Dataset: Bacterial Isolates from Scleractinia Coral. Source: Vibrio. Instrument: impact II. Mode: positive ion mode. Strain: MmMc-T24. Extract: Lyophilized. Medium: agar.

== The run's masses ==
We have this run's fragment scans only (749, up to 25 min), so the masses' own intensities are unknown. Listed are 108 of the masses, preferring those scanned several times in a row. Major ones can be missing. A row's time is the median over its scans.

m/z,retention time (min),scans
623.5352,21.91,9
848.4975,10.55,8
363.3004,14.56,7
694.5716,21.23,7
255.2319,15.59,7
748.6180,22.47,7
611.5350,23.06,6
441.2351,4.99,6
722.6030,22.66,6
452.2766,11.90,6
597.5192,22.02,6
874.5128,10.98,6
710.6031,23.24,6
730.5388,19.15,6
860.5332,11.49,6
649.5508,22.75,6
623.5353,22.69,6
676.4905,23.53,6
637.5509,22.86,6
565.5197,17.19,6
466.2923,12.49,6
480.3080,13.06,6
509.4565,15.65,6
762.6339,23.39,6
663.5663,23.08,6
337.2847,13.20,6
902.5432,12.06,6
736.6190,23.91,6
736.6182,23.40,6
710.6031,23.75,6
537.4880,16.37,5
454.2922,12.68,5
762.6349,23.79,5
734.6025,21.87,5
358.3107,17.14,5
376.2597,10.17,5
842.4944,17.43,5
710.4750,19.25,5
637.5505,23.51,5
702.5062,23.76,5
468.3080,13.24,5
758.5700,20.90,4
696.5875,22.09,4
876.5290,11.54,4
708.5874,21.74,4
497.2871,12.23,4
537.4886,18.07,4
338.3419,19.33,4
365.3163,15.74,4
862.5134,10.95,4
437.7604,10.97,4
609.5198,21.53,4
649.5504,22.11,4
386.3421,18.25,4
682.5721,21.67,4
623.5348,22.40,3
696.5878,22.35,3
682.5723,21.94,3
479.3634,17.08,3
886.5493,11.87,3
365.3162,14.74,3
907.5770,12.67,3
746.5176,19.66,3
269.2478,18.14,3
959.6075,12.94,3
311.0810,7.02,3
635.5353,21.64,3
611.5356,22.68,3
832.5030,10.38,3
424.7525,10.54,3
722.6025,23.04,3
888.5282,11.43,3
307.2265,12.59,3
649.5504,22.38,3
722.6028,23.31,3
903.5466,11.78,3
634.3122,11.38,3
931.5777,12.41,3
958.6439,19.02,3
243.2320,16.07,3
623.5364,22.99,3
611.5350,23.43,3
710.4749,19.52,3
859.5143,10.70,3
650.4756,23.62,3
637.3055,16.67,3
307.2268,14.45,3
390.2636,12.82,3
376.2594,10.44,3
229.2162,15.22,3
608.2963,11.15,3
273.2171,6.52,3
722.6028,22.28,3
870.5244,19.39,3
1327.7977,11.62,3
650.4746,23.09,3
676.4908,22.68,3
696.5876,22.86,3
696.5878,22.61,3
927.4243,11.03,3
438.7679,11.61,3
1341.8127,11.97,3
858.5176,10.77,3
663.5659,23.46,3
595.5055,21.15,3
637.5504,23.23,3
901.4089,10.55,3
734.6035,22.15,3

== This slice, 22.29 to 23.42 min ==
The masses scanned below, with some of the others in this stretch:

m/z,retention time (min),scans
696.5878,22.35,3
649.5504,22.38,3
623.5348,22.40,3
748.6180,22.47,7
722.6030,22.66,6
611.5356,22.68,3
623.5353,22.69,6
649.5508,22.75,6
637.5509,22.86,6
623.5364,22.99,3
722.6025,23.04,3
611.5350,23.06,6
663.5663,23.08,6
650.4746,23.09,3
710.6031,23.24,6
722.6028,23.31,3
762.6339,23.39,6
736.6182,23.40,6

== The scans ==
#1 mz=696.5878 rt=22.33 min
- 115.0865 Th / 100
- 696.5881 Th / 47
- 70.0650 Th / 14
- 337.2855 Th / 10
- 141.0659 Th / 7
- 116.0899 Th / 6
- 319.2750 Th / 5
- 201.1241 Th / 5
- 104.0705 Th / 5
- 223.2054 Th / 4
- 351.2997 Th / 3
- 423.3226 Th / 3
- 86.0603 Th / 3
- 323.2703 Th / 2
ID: Best ion formula, uncertain: C40H78N3O6+.
Assigned peaks: 70.0650: C4H8N+; 104.0705: C4H10NO2+; 115.0865: C5H11N2O+; 141.0659: C6H9N2O2+; 201.1241: C9H17N2O3+; 223.2054: C15H27O+; 319.2750: C20H35N2O+; 337.2855: C20H37N2O2+; 696.5881: precursor

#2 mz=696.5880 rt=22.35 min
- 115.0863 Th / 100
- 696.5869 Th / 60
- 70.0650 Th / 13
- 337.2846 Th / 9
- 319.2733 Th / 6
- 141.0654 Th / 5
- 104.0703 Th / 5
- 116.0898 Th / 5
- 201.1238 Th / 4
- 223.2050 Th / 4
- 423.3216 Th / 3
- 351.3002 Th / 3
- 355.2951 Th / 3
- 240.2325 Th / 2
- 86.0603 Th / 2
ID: Best ion formula, uncertain: C40H78N3O6+.
Assigned peaks: 70.0650: C4H8N+; 104.0703: C4H10NO2+; 115.0863: C5H11N2O+; 141.0654: C6H9N2O2+; 319.2733: C20H35N2O+; 337.2846: C20H37N2O2+; 696.5869: precursor

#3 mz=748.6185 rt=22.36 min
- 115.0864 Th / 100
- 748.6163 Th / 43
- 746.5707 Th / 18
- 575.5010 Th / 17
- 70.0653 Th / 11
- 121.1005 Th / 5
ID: Low-mass fragments fit 121.1005 C9H13+, 115.0864 C5H11N2O+, 70.0653 C4H8N+. No confident formula. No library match.

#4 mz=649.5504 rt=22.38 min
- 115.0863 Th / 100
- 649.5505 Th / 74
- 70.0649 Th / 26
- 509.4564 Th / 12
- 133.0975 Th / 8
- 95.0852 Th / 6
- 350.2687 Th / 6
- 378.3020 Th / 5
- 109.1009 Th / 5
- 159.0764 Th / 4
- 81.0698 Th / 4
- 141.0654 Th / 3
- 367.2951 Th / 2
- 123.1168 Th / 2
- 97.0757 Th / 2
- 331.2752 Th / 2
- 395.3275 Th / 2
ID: C39H73N2O5+; most likely C39H72N2O5 as [M+H]+. No structure assigned.
Assigned peaks: 70.0649: C4H8N+; 95.0852: C7H11+; 109.1009: C8H13+; 115.0863: C5H11N2O+; 133.0975: C5H13N2O2+; 159.0764: C6H11N2O3+; 350.2687: C21H36NO3+; 378.3020: C23H40NO3+; 509.4564: C32H61O4+; 649.5505: precursor
Chance of each structure for C39H72N2O5 [M+H]+: CCCCCCC=CCCCCCCCC(=O)OC(C=CCCCCCCCC)CCCCCCC(=O)NC(CCCN)C(=O)O (0.06); CCCCCC=CCC=CCCCCCCCC(=O)OC(CCCCCCCC)CCCCCCC(=O)NC(CCCN)C(=O)O (0.06); not listed (0.88)

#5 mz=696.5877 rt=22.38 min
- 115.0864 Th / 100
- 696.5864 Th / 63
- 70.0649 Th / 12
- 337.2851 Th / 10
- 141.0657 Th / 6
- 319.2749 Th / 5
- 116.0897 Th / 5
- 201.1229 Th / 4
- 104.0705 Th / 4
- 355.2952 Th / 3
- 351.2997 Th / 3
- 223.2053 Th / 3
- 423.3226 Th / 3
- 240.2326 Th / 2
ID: Best ion formula, uncertain: C40H78N3O6+.
Assigned peaks: 70.0649: C4H8N+; 104.0705: C4H10NO2+; 115.0864: C5H11N2O+; 141.0657: C6H9N2O2+; 201.1229: C9H17N2O3+; 319.2749: C20H35N2O+; 337.2851: C20H37N2O2+; 696.5864: precursor

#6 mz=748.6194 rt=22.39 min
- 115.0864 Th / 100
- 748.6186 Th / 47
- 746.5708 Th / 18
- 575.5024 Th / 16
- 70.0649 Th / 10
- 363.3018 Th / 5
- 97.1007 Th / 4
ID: Low-mass fragments fit 115.0864 C5H11N2O+, 70.0649 C4H8N+. No confident formula. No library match.

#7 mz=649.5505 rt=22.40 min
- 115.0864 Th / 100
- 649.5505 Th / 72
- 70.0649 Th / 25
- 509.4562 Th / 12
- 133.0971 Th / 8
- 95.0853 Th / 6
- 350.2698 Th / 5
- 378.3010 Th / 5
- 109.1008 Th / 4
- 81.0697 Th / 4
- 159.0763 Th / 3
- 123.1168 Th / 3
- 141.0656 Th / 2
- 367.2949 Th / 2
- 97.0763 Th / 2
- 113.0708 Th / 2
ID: C39H73N2O5+; most likely C39H72N2O5 as [M+H]+. No structure assigned.
Assigned peaks: 70.0649: C4H8N+; 95.0853: C7H11+; 115.0864: C5H11N2O+; 133.0971: C5H13N2O2+; 350.2698: C21H36NO3+; 378.3010: C23H40NO3+; 509.4562: C32H61O4+; 649.5505: precursor
Chance of each structure for C39H72N2O5 [M+H]+: CCCCCCC=CCCCCCCCC(=O)OC(C=CCCCCCCCC)CCCCCCC(=O)NC(CCCN)C(=O)O (0.06); CCCCCC=CCC=CCCCCCCCC(=O)OC(CCCCCCCC)CCCCCCC(=O)NC(CCCN)C(=O)O (0.06); not listed (0.88)

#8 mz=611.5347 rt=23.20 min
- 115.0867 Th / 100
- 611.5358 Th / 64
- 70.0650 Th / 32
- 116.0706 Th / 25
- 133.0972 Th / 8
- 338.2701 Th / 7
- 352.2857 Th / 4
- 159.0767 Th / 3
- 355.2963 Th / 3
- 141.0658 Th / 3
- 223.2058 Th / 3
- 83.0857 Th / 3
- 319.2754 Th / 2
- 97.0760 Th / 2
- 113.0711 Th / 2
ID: C36H71N2O5+; most likely C36H70N2O5 as [M+H]+. No structure assigned.
Assigned peaks: 70.0650: C4H8N+; 115.0867: C5H11N2O+; 116.0706: C5H10NO2+; 133.0972: C5H13N2O2+; 338.2701: C20H36NO3+; 611.5358: precursor
Chance of each structure for C36H70N2O5 [M+H]+: CCCCCCCCCCCCCCCC(=O)OC(CCCCCCC)CCCCCCC(=O)NC(CCCN)C(=O)O (0.09); CCCCCCCCCCCCCCCC(=O)OC(CCCCCCCCCCCC)CC(=O)NC(CCCN)C(=O)O (in silico) (0.06); not listed (0.85)

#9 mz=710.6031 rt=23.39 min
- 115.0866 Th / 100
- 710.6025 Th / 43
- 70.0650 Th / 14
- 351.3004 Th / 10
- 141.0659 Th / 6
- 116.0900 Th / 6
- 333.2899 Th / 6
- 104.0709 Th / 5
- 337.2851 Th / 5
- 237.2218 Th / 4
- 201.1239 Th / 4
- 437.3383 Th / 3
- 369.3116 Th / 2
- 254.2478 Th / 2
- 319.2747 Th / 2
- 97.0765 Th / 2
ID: C41H80N3O6+; most likely C41H79N3O6 as [M+H]+. No structure assigned.
Assigned peaks: 70.0650: C4H8N+; 104.0709: C4H10NO2+; 115.0866: C5H11N2O+; 141.0659: C6H9N2O2+; 333.2899: C21H37N2O+; 337.2851: C20H37N2O2+; 351.3004: C21H39N2O2+; 710.6025: precursor
Chance of each structure for C41H79N3O6 [M+H]+: CCCCCCCCCCCCCCCC(=O)OC(CCCCCCCCCCCCC)CC(=O)NC(CCCN)C(=O)NCCCC(=O)O (in silico) (0.11); not listed (0.89)

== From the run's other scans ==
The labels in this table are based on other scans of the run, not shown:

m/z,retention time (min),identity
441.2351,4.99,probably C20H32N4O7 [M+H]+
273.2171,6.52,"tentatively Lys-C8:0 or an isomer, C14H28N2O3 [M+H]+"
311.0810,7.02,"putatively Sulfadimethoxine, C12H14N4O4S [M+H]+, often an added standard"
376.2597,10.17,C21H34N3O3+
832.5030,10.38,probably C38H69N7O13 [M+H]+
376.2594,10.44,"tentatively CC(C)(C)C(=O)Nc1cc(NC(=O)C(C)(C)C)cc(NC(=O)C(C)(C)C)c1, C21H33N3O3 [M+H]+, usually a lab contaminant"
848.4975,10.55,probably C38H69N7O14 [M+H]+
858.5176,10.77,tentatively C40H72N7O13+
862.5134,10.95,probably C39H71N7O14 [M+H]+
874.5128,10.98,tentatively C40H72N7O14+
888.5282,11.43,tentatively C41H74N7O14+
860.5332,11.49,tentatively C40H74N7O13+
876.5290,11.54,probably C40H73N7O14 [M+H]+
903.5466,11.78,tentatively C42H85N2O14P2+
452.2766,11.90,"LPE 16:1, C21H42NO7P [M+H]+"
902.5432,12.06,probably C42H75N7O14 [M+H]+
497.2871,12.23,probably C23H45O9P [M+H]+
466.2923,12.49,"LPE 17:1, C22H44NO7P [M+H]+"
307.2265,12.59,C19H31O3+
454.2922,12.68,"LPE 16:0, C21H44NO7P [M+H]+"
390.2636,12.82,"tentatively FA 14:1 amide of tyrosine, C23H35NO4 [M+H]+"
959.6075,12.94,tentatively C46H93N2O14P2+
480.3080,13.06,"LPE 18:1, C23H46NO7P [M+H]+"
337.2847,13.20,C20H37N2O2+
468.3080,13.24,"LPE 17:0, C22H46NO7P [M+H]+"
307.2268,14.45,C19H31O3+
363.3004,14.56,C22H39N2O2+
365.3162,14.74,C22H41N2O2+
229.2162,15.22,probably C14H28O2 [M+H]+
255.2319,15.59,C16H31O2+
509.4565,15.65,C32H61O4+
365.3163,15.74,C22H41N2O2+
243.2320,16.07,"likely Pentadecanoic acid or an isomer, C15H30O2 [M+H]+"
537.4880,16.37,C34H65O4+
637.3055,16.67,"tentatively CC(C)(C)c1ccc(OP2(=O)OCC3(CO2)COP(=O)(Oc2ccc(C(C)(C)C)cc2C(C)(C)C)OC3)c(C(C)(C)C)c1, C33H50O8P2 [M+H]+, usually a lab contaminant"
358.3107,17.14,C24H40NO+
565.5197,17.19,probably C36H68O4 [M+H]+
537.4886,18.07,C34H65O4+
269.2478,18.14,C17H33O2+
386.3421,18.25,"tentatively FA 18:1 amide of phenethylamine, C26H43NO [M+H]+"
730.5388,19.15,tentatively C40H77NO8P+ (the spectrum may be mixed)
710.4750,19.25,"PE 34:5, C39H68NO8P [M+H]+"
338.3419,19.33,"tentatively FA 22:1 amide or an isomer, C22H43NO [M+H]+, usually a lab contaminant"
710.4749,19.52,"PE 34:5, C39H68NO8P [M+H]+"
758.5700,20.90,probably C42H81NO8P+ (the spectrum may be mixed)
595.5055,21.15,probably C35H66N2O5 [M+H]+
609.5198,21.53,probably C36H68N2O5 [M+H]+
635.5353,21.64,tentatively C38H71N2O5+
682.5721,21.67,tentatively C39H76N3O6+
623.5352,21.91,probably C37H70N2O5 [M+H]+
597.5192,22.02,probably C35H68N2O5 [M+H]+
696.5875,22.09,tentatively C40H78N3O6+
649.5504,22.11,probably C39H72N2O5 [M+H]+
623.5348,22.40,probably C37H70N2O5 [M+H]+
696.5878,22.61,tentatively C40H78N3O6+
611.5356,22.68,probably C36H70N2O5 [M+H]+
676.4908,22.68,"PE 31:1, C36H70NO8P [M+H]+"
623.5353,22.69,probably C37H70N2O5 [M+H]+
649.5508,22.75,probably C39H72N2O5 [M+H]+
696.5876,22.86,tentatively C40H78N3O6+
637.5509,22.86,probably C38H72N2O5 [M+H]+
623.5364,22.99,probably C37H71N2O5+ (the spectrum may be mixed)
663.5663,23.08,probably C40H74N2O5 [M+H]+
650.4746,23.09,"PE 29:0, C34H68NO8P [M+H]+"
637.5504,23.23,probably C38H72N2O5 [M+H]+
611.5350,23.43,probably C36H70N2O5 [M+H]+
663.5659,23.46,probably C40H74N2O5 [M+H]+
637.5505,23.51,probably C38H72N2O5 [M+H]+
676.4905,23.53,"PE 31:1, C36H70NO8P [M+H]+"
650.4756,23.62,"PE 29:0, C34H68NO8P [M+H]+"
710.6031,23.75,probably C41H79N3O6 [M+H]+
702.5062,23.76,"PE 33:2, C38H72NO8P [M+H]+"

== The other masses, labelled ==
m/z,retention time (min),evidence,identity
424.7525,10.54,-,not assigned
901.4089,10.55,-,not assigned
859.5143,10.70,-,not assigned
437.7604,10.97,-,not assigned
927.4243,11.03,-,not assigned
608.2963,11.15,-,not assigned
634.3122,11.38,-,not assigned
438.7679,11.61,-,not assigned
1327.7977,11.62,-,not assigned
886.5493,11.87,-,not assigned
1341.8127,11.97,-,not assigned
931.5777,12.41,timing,probably [2M+H]+ of the molecule that gives 466.2923 (LPE 17:1)
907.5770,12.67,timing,probably [2M+H]+ of the molecule that gives 454.2922 (LPE 16:0)
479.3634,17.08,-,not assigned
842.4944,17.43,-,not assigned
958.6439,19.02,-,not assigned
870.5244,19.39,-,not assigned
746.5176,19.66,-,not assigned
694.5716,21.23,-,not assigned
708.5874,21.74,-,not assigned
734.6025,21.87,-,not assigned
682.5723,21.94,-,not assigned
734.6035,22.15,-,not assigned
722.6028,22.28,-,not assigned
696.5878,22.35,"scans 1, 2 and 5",tentatively C40H78N3O6+
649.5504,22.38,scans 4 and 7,probably C39H72N2O5 [M+H]+
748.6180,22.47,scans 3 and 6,not assigned
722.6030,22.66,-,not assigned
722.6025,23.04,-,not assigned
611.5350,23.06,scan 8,probably C36H70N2O5 [M+H]+
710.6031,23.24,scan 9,probably C41H79N3O6 [M+H]+
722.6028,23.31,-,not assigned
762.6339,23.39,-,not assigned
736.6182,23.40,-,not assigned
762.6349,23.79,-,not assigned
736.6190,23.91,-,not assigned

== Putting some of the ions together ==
- At 12.49 min, 2 masses probably come from one molecule, LPE 17:1 (C22H44NO7P): 466.2923 [M+H]+ and 931.5777 [2M+H]+.
- At 12.68 min, 2 masses probably come from one molecule, LPE 16:0 (C21H44NO7P): 454.2922 [M+H]+ and 907.5770 [2M+H]+.